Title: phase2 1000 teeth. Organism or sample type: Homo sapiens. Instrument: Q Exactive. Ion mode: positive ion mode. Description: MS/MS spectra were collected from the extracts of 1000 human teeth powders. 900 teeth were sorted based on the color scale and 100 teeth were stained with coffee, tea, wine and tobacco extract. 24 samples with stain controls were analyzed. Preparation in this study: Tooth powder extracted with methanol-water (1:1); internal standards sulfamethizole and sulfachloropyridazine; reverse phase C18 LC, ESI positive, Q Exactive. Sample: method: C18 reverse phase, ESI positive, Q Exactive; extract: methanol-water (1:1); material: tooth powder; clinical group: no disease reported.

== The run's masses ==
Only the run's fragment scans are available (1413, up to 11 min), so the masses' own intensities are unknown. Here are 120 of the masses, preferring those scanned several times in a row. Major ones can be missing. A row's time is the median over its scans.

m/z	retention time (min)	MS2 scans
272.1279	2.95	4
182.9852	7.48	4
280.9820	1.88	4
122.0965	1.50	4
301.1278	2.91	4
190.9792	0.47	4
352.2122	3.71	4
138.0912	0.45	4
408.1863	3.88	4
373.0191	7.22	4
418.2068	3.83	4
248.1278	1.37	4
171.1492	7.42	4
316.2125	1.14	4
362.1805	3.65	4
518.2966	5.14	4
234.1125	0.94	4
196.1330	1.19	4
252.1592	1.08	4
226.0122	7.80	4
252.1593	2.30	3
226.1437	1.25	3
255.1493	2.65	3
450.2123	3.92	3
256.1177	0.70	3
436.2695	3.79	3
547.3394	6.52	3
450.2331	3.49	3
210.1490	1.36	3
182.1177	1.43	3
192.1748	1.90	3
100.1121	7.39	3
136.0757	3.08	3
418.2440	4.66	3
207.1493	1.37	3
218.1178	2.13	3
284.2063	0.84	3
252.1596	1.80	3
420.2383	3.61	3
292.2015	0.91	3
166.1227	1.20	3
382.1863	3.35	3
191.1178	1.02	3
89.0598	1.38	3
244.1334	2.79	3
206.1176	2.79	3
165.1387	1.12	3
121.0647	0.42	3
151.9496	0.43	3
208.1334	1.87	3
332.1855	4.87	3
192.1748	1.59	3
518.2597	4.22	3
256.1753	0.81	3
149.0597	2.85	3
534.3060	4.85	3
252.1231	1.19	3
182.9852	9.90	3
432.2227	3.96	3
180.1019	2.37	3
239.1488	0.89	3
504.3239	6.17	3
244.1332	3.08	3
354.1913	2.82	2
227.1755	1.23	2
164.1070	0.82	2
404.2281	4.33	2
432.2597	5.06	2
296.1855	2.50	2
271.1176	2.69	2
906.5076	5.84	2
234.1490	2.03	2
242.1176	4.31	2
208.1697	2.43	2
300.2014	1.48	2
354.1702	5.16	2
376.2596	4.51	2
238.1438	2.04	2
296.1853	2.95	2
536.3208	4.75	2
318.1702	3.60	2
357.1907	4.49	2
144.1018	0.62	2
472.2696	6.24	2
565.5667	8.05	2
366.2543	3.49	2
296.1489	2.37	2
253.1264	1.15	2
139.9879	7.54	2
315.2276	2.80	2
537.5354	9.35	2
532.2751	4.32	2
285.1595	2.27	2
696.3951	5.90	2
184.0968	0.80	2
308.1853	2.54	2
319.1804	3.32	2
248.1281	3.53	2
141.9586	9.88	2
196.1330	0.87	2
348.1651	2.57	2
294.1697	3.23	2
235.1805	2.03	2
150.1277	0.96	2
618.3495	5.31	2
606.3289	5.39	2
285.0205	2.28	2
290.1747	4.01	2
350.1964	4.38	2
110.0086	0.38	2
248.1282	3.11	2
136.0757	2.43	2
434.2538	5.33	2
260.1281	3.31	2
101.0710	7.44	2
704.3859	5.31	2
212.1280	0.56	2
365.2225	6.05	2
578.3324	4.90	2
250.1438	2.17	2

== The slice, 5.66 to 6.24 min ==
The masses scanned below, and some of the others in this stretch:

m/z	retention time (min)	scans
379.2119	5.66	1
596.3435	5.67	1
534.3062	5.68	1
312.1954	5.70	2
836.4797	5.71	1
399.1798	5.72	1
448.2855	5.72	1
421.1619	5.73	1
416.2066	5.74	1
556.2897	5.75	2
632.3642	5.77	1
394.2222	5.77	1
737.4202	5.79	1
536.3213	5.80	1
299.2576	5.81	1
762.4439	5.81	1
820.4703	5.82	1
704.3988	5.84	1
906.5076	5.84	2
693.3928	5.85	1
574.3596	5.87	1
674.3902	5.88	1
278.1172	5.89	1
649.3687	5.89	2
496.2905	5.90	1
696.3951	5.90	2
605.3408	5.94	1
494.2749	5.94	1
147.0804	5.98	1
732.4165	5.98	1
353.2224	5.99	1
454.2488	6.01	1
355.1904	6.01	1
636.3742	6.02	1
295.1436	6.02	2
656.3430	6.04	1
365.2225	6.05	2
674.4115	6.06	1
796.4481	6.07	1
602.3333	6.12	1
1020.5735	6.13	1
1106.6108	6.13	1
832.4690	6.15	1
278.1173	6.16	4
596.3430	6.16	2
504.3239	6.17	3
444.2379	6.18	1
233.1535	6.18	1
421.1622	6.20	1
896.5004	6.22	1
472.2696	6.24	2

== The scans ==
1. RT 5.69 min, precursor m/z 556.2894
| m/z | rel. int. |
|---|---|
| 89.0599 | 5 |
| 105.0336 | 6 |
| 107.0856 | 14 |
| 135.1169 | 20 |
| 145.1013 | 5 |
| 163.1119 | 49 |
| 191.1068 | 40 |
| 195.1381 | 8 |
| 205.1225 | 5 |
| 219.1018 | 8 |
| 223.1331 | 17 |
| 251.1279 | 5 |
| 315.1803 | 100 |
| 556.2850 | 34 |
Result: Best ion formula, uncertain: C29H43NNaO8+. This ion alone may not settle the call. (p = 0.75).
Peak formulas, by exact mass:
- 105.0336 C7H5O+
- 107.0856 C8H11+
- 135.1169 C10H15+
- 145.1013 C11H13+
- 163.1119 C11H15O+
- 191.1068 C12H15O2+
- 195.1381 C12H19O2+
- 205.1225 C13H17O2+
- 219.1018 C13H15O3+
- 223.1331 C13H19O3+
- 251.1279 C14H19O4+
- 315.1803 C16H27O6+
- 556.2850 C29H43NNaO8+ precursor

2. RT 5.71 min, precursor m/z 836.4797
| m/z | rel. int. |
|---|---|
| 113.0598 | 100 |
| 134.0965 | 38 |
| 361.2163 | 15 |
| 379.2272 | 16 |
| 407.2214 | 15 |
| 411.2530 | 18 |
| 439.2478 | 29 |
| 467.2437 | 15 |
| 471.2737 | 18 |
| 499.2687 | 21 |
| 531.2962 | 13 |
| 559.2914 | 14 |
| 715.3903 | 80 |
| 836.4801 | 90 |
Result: Low-mass fragments fit 134.0965 C9H12N+, 113.0598 C6H9O2+.

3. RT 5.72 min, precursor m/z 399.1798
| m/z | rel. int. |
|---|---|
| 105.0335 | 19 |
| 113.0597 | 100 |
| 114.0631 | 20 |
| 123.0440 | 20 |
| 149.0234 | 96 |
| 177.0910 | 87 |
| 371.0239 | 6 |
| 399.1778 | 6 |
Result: Formula candidates: C23H27O6+, score 0.84. If C23H27O6+: assigned ions: 177.0910 C11H13O2+, 149.0234 C8H5O3+, 123.0440 C7H7O2+, 113.0597 C6H9O2+, 105.0335 C7H5O+.

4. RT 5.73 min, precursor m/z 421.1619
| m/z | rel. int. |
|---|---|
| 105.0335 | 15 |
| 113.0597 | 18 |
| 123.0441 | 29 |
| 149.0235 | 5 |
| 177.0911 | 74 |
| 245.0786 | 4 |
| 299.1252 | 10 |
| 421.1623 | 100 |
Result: Low-mass fragments fit 123.0441 C7H7O2+, 113.0597 C6H9O2+. Formula candidates: C18H30O9P+, score 0.43; C23H26NaO6+, score 0.33.

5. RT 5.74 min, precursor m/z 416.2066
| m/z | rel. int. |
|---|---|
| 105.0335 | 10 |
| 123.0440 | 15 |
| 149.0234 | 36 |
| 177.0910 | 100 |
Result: Best ion formula, uncertain: C23H30NO6+. (p = 0.65).
Peak formulas, by exact mass:
- 105.0335 C7H5O+
- 123.0440 C7H7O2+
- 149.0234 C8H5O3+
- 177.0910 C11H13O2+

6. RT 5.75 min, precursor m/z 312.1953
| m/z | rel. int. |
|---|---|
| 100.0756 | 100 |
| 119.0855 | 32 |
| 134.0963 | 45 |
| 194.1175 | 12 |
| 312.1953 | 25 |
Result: Ion C20H26NO2+, likely [M+H]+ of C20H25NO2; structure open. (p = 0.97).
Peak formulas, by exact mass:
- 100.0756 C5H10NO+
- 119.0855 C9H11+
- 134.0963 C9H12N+
- 194.1175 C11H16NO2+
- 312.1953 C20H26NO2+ precursor
Candidates for C20H25NO2 [M+H]+, with the chance of each:
- Fomocaine, c1ccc(OCc2ccc(CCCN3CCOCC3)cc2)cc1: 26%
- something else: 74%

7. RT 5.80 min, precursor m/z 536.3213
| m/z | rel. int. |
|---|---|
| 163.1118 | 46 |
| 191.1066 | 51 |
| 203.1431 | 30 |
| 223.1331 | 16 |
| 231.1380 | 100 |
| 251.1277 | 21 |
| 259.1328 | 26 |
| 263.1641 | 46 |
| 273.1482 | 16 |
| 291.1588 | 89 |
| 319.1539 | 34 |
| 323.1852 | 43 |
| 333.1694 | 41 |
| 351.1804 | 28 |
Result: Best ion formula, uncertain: C29H46NO8+. (p = 0.78).
Peak formulas, by exact mass:
- 163.1118 C11H15O+
- 191.1066 C12H15O2+
- 203.1431 C14H19O+
- 223.1331 C13H19O3+
- 231.1380 C15H19O2+
- 251.1277 C14H19O4+
- 259.1328 C16H19O3+
- 263.1641 C16H23O3+
- 273.1482 C17H21O3+
- 291.1588 C17H23O4+
- 319.1539 C18H23O5+
- 323.1852 C18H27O5+
- 333.1694 C19H25O5+
- 351.1804 C19H27O6+

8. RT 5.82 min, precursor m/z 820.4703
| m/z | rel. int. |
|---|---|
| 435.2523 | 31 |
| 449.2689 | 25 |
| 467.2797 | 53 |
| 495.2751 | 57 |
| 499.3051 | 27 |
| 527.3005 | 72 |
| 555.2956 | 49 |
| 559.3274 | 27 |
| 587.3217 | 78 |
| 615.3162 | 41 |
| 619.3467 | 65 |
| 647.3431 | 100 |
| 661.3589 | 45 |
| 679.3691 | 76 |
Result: No confident match or formula.

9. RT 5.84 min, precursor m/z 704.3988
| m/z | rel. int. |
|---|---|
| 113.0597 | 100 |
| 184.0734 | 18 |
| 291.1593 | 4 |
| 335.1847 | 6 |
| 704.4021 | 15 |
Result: Ion C38H58NO11+, likely [M+NH4]+ of C38H54O11; structure open. A better scan would help confirm this. (p = 0.77).
Peak formulas, by exact mass:
- 113.0597 C6H9O2+
- 291.1593 C17H23O4+
- 335.1847 C19H27O5+
- 704.4021 C38H58NO11+ precursor

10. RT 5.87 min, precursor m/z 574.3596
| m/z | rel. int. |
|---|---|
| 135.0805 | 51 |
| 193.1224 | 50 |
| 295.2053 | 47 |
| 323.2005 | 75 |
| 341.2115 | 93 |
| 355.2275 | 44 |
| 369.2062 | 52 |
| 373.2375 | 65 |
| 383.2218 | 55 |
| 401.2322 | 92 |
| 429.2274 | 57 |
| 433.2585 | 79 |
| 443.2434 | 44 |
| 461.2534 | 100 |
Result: Best ion formula, uncertain: C30H48N5O6+. This spectrum alone may not be enough to confirm it. (p = 0.55).
Peak formulas, by exact mass:
- 135.0805 C9H11O+
- 193.1224 C12H17O2+
- 295.2053 C21H27O+
- 323.2005 C22H27O2+
- 341.2115 C22H29O3+
- 355.2275 C23H31O3+
- 369.2062 C23H29O4+
- 373.2375 C23H33O4+
- 383.2218 C24H31O4+
- 401.2322 C24H33O5+
- 429.2274 C25H33O6+
- 433.2585 C25H37O6+
- 461.2534 C27H33N4O3+

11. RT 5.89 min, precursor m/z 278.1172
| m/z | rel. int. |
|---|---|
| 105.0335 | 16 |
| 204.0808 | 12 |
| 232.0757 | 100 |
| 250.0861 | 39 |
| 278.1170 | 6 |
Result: [M+H]+, C18H15NO2, CCOC(=O)C(C#N)=C(c1ccccc1)c1ccccc1, Ethyl 2-cyano-3,3-diphenylacrylate [level 2].
Peak formulas, by exact mass:
- 105.0335 C7H5O+
- 204.0808 C15H10N+ (*C(C#N)=C(c1ccccc1)c1ccccc1)
- 232.0757 C16H10NO+ (loss of C2H6O)
- 250.0861 C16H12NO2+ (loss of C2H4)
- 278.1170 C18H16NO2+ precursor

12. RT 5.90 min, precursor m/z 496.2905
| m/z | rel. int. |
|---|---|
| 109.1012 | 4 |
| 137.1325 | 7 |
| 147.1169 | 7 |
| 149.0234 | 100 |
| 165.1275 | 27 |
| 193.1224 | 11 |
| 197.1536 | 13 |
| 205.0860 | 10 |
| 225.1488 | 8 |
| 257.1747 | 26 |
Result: Best ion formula, uncertain: C26H42NO8+. (p = 0.68).
Peak formulas, by exact mass:
- 109.1012 C8H13+
- 137.1325 C10H17+
- 147.1169 C11H15+
- 149.0234 C8H5O3+
- 165.1275 C11H17O+
- 193.1224 C12H17O2+
- 197.1536 C12H21O2+
- 205.0860 C12H13O3+
- 225.1488 C13H21O3+
- 257.1747 C14H25O4+

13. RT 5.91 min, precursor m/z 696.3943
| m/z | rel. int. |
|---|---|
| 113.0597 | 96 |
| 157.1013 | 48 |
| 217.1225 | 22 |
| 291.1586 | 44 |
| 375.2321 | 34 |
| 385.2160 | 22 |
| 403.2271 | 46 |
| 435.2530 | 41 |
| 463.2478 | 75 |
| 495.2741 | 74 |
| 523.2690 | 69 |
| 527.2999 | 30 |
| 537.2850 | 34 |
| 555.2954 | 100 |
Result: Low-mass fragments fit 157.1013 C12H13+, 113.0597 C6H9O2+.

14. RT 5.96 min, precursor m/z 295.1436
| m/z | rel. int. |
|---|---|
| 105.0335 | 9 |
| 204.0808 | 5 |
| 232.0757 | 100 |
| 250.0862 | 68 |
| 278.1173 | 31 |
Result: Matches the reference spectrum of Ethyl 2-cyano-3,3-diphenylacrylate. Formula C18H15NO2, ion [M+NH4]+, structure CCOC(=O)C(C#N)=C(c1ccccc1)c1ccccc1.
Peak formulas, by exact mass:
- 105.0335 C7H5O+
- 204.0808 C15H10N+ (*C(C#N)=C(c1ccccc1)c1ccccc1)
- 232.0757 C16H10NO+ (*C(=O)C(C#N)=C(c1ccccc1)c1ccccc1)
- 250.0862 C16H12NO2+ (loss of C2H7N)
- 278.1173 C18H16NO2+ (loss of NH3)

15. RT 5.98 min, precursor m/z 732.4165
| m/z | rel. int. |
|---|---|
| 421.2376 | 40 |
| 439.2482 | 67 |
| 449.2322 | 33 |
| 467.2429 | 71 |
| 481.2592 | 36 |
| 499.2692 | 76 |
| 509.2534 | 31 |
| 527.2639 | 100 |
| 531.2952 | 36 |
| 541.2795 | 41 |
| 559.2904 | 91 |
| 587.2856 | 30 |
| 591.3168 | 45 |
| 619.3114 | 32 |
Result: Not annotated.

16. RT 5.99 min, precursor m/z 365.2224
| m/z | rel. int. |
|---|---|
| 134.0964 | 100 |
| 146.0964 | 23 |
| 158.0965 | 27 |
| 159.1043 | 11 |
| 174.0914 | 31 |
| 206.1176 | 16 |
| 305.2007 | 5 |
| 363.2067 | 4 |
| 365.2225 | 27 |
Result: Ion C23H29N2O2+, likely [M+H]+ of C23H28N2O2; structure open. (p = 0.77).
Peak formulas, by exact mass:
- 134.0964 C9H12N+
- 146.0964 C10H12N+
- 158.0965 C11H12N+
- 159.1043 C11H13N+•
- 174.0914 C11H12NO+
- 206.1176 C12H16NO2+
- 305.2007 C21H25N2+ (loss of C2H4O2)
- 365.2225 C23H29N2O2+ precursor

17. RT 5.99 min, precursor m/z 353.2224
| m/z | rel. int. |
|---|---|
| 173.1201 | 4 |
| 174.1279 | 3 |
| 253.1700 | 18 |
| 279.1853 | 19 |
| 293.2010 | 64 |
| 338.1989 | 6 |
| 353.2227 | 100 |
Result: Composition C22H29N2O2+; not identified further. (p = 0.98).
Peak formulas, by exact mass:
- 174.1279 C12H16N+
- 253.1700 C17H21N2+
- 279.1853 C19H23N2+ (loss of C3H6O2)
- 293.2010 C20H25N2+ (loss of C2H4O2)
- 353.2227 C22H29N2O2+ precursor

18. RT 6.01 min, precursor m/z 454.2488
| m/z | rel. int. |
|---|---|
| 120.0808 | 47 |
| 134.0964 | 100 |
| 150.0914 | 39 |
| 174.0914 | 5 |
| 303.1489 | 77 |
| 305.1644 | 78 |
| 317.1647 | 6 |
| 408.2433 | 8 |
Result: Best ion formula, uncertain: C29H32N3O2+. (p = 0.55).
Peak formulas, by exact mass:
- 120.0808 C8H10N+
- 134.0964 C9H12N+
- 150.0914 C9H12NO+
- 174.0914 C11H12NO+
- 303.1489 C20H19N2O+
- 305.1644 C20H21N2O+
- 317.1647 C21H21N2O+
- 408.2433 C28H30N3+ (loss of CH2O2)

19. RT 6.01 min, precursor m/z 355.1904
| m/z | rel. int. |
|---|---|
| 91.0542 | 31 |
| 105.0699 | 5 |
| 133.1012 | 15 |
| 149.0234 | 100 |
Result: Composition C22H27O4+; not identified further. (p = 0.99).
Peak formulas, by exact mass:
- 91.0542 C7H7+
- 105.0699 C8H9+
- 133.1012 C10H13+
- 149.0234 C8H5O3+

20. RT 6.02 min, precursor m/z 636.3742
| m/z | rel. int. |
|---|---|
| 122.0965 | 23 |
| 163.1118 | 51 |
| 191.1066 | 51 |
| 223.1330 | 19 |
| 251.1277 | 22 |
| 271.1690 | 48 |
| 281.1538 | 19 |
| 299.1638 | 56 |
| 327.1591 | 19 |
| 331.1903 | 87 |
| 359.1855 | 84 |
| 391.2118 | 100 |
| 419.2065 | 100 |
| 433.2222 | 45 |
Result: Best ion formula, uncertain: C34H54NO10+. (p = 0.58).
Peak formulas, by exact mass:
- 163.1118 C11H15O+
- 191.1066 C12H15O2+
- 223.1330 C13H19O3+
- 251.1277 C14H19O4+
- 271.1690 C18H23O2+
- 281.1538 C19H21O2+
- 299.1638 C19H23O3+
- 327.1591 C20H23O4+
- 331.1903 C20H27O4+
- 359.1855 C21H27O5+
- 391.2118 C22H31O6+
- 419.2065 C23H31O7+
- 433.2222 C24H33O7+

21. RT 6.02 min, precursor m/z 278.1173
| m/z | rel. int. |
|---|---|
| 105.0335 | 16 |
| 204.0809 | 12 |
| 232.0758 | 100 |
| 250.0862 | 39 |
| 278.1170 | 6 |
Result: Putatively Ethyl 2-cyano-3,3-diphenylacrylate (C18H15NO2, [M+H]+): CCOC(=O)C(C#N)=C(c1ccccc1)c1ccccc1.
Peak formulas, by exact mass:
- 105.0335 C7H5O+
- 204.0809 C15H10N+ (*C(C#N)=C(c1ccccc1)c1ccccc1)
- 232.0758 C16H10NO+ (loss of C2H6O)
- 250.0862 C16H12NO2+ (loss of C2H4)
- 278.1170 C18H16NO2+ precursor

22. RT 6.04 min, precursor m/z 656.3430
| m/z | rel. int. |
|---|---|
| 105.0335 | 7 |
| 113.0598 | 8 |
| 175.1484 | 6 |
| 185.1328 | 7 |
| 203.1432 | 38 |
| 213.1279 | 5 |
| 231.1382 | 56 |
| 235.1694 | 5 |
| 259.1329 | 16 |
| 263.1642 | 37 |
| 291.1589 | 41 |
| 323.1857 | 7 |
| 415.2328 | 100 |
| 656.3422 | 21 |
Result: Formula candidates: C36H50NO10+, score 0.59. If C36H50NO10+: fragments: 415.2328 C21H35O8+, 323.1857 C18H27O5+, 291.1589 C17H23O4+, 263.1642 C16H23O3+, 259.1329 C16H19O3+, 235.1694 C15H23O2+, 231.1382 C15H19O2+, 213.1279 C15H17O+, 203.1432 C14H19O+, 185.1328 C14H17+, 175.1484 C13H19+, 113.0598 C6H9O2+, 105.0335 C7H5O+.

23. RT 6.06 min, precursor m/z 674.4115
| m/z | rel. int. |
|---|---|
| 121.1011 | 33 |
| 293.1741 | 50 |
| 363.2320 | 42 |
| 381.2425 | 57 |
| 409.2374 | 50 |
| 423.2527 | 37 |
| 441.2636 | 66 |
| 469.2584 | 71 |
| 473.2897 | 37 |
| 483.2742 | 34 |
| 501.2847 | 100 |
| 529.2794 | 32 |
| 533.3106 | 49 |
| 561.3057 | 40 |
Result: Low-mass fragments fit 121.1011 C9H13+.

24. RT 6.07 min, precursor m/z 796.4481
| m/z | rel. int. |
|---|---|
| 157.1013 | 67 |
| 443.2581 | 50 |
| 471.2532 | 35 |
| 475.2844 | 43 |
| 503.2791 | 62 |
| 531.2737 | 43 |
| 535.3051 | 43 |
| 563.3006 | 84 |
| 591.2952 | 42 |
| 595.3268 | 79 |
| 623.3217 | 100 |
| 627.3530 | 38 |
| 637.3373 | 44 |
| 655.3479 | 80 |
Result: Low-mass fragments fit 157.1013 C12H13+.

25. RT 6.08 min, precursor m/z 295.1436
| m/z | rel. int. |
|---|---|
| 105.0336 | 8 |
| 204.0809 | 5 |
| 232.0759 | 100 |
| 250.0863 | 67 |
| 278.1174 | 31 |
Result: Ethyl 2-cyano-3,3-diphenylacrylate, C18H15NO2, [M+NH4]+, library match (level 2). SMILES CCOC(=O)C(C#N)=C(c1ccccc1)c1ccccc1 No standard was run, so an isomer is possible.
Peak formulas, by exact mass:
- 105.0336 C7H5O+
- 204.0809 C15H10N+ (*C(C#N)=C(c1ccccc1)c1ccccc1)
- 232.0759 C16H10NO+ (*C(=O)C(C#N)=C(c1ccccc1)c1ccccc1)
- 250.0863 C16H12NO2+ (loss of C2H7N)
- 278.1174 C18H16NO2+ (loss of NH3)

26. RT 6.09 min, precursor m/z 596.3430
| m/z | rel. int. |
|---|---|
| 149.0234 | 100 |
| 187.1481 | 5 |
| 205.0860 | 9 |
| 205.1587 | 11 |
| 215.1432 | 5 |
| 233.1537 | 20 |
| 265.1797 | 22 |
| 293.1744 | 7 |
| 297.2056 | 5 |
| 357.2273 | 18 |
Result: Best ion formula, uncertain: C31H50NO10+. (p = 0.74).
Peak formulas, by exact mass:
- 149.0234 C8H5O3+
- 187.1481 C14H19+
- 205.0860 C12H13O3+
- 205.1587 C14H21O+
- 215.1432 C15H19O+
- 233.1537 C15H21O2+
- 265.1797 C16H25O3+
- 293.1744 C17H25O4+
- 297.2056 C17H29O4+
- 357.2273 C19H33O6+

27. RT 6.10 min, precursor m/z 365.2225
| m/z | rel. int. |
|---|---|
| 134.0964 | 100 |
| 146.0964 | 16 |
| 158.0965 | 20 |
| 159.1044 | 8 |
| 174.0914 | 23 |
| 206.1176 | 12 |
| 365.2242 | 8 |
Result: Ion C23H29N2O2+, likely [M+H]+ of C23H28N2O2; structure open. (p = 0.77).
Peak formulas, by exact mass:
- 134.0964 C9H12N+
- 146.0964 C10H12N+
- 158.0965 C11H12N+
- 174.0914 C11H12NO+
- 206.1176 C12H16NO2+
- 365.2242 C23H29N2O2+ precursor

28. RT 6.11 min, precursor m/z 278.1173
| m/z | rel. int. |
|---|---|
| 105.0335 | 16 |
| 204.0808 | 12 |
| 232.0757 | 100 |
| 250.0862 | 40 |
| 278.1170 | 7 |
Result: Ethyl 2-cyano-3,3-diphenylacrylate, C18H15NO2, [M+H]+, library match (level 2). SMILES CCOC(=O)C(C#N)=C(c1ccccc1)c1ccccc1 No standard was run, so an isomer is possible.
Peak formulas, by exact mass:
- 105.0335 C7H5O+
- 204.0808 C15H10N+ (*C(C#N)=C(c1ccccc1)c1ccccc1)
- 232.0757 C16H10NO+ (loss of C2H6O)
- 250.0862 C16H12NO2+ (loss of C2H4)
- 278.1170 C18H16NO2+ precursor

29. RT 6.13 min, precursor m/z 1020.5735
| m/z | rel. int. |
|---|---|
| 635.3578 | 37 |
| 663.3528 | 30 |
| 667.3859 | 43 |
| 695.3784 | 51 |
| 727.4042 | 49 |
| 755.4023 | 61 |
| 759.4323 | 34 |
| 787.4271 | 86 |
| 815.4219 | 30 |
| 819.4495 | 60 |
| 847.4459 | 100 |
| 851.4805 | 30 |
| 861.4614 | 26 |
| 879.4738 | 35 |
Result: Unknown.

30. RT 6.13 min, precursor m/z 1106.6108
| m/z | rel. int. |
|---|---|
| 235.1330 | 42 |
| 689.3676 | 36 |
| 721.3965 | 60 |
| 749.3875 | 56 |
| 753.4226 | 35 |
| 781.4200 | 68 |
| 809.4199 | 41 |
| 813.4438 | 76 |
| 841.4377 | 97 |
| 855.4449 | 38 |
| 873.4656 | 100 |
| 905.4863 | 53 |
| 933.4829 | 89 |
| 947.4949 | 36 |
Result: Unknown.

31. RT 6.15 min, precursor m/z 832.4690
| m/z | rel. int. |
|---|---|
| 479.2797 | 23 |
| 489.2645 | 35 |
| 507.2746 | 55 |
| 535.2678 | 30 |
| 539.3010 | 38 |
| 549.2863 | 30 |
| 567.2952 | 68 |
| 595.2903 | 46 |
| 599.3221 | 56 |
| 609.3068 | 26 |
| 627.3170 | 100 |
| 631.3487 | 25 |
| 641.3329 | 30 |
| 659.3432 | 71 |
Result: No confident match or formula.

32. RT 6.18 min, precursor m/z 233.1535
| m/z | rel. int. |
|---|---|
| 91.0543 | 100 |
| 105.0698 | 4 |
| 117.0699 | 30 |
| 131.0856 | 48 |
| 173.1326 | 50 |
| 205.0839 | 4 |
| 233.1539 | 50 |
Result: Composition C15H21O2+; not identified further. (p = 0.98).
Peak formulas, by exact mass:
- 91.0543 C7H7+
- 105.0698 C8H9+
- 117.0699 C9H9+
- 131.0856 C10H11+
- 173.1326 C13H17+ (loss of C2H4O2)
- 233.1539 C15H21O2+ precursor

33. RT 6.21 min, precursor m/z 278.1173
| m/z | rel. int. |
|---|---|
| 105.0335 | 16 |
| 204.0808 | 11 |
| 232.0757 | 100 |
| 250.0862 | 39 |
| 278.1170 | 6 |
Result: Putatively Ethyl 2-cyano-3,3-diphenylacrylate (C18H15NO2, [M+H]+): CCOC(=O)C(C#N)=C(c1ccccc1)c1ccccc1.
Peak formulas, by exact mass:
- 105.0335 C7H5O+
- 204.0808 C15H10N+ (*C(C#N)=C(c1ccccc1)c1ccccc1)
- 232.0757 C16H10NO+ (loss of C2H6O)
- 250.0862 C16H12NO2+ (loss of C2H4)
- 278.1170 C18H16NO2+ precursor

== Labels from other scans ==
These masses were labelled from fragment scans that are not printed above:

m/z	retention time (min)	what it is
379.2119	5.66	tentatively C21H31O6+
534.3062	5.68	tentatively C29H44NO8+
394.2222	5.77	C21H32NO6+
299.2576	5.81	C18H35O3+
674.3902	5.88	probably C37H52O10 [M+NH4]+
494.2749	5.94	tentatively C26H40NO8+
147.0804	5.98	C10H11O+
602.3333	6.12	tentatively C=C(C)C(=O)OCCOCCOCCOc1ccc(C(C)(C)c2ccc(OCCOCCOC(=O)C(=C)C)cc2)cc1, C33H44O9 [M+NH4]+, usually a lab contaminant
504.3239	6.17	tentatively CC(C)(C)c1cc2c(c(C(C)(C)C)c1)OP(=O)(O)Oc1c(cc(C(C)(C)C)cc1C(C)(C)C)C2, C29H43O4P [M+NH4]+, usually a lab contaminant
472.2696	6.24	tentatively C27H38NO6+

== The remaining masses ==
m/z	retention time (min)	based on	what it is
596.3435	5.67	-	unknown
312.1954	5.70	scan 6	probably C20H25NO2 [M+H]+
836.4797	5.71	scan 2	unknown
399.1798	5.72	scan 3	unknown
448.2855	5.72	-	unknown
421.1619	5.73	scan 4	unknown
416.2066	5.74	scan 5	tentatively C23H30NO6+
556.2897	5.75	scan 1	tentatively C29H43NNaO8+
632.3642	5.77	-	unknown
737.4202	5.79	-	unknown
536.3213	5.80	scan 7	tentatively C29H46NO8+
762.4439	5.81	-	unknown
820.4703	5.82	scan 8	unknown
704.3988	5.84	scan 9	probably C38H54O11 [M+NH4]+
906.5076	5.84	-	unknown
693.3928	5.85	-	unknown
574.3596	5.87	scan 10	tentatively C30H48N5O6+
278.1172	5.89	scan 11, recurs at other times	putatively Ethyl 2-cyano-3,3-diphenylacrylate, C18H15NO2 [M+H]+ (perhaps background, or a peak's tail)
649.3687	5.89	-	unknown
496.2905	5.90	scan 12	tentatively C26H42NO8+
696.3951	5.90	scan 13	unknown
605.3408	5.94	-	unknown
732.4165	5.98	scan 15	unknown
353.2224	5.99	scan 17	C22H29N2O2+
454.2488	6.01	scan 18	tentatively C29H32N3O2+
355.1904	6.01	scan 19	C22H27O4+
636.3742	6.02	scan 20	tentatively C34H54NO10+
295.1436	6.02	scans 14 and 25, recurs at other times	putatively Ethyl 2-cyano-3,3-diphenylacrylate, C18H15NO2 [M+NH4]+ (perhaps background, or a peak's tail)
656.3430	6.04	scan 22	unknown
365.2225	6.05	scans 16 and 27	probably C23H28N2O2 [M+H]+
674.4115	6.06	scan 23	unknown
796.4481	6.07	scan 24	unknown
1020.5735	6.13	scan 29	unknown
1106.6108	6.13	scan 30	unknown
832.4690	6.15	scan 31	unknown
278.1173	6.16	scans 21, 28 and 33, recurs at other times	putatively Ethyl 2-cyano-3,3-diphenylacrylate, C18H15NO2 [M+H]+ (perhaps background, or a peak's tail)
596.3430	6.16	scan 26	tentatively C31H50NO10+
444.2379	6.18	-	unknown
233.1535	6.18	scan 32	C15H21O2+
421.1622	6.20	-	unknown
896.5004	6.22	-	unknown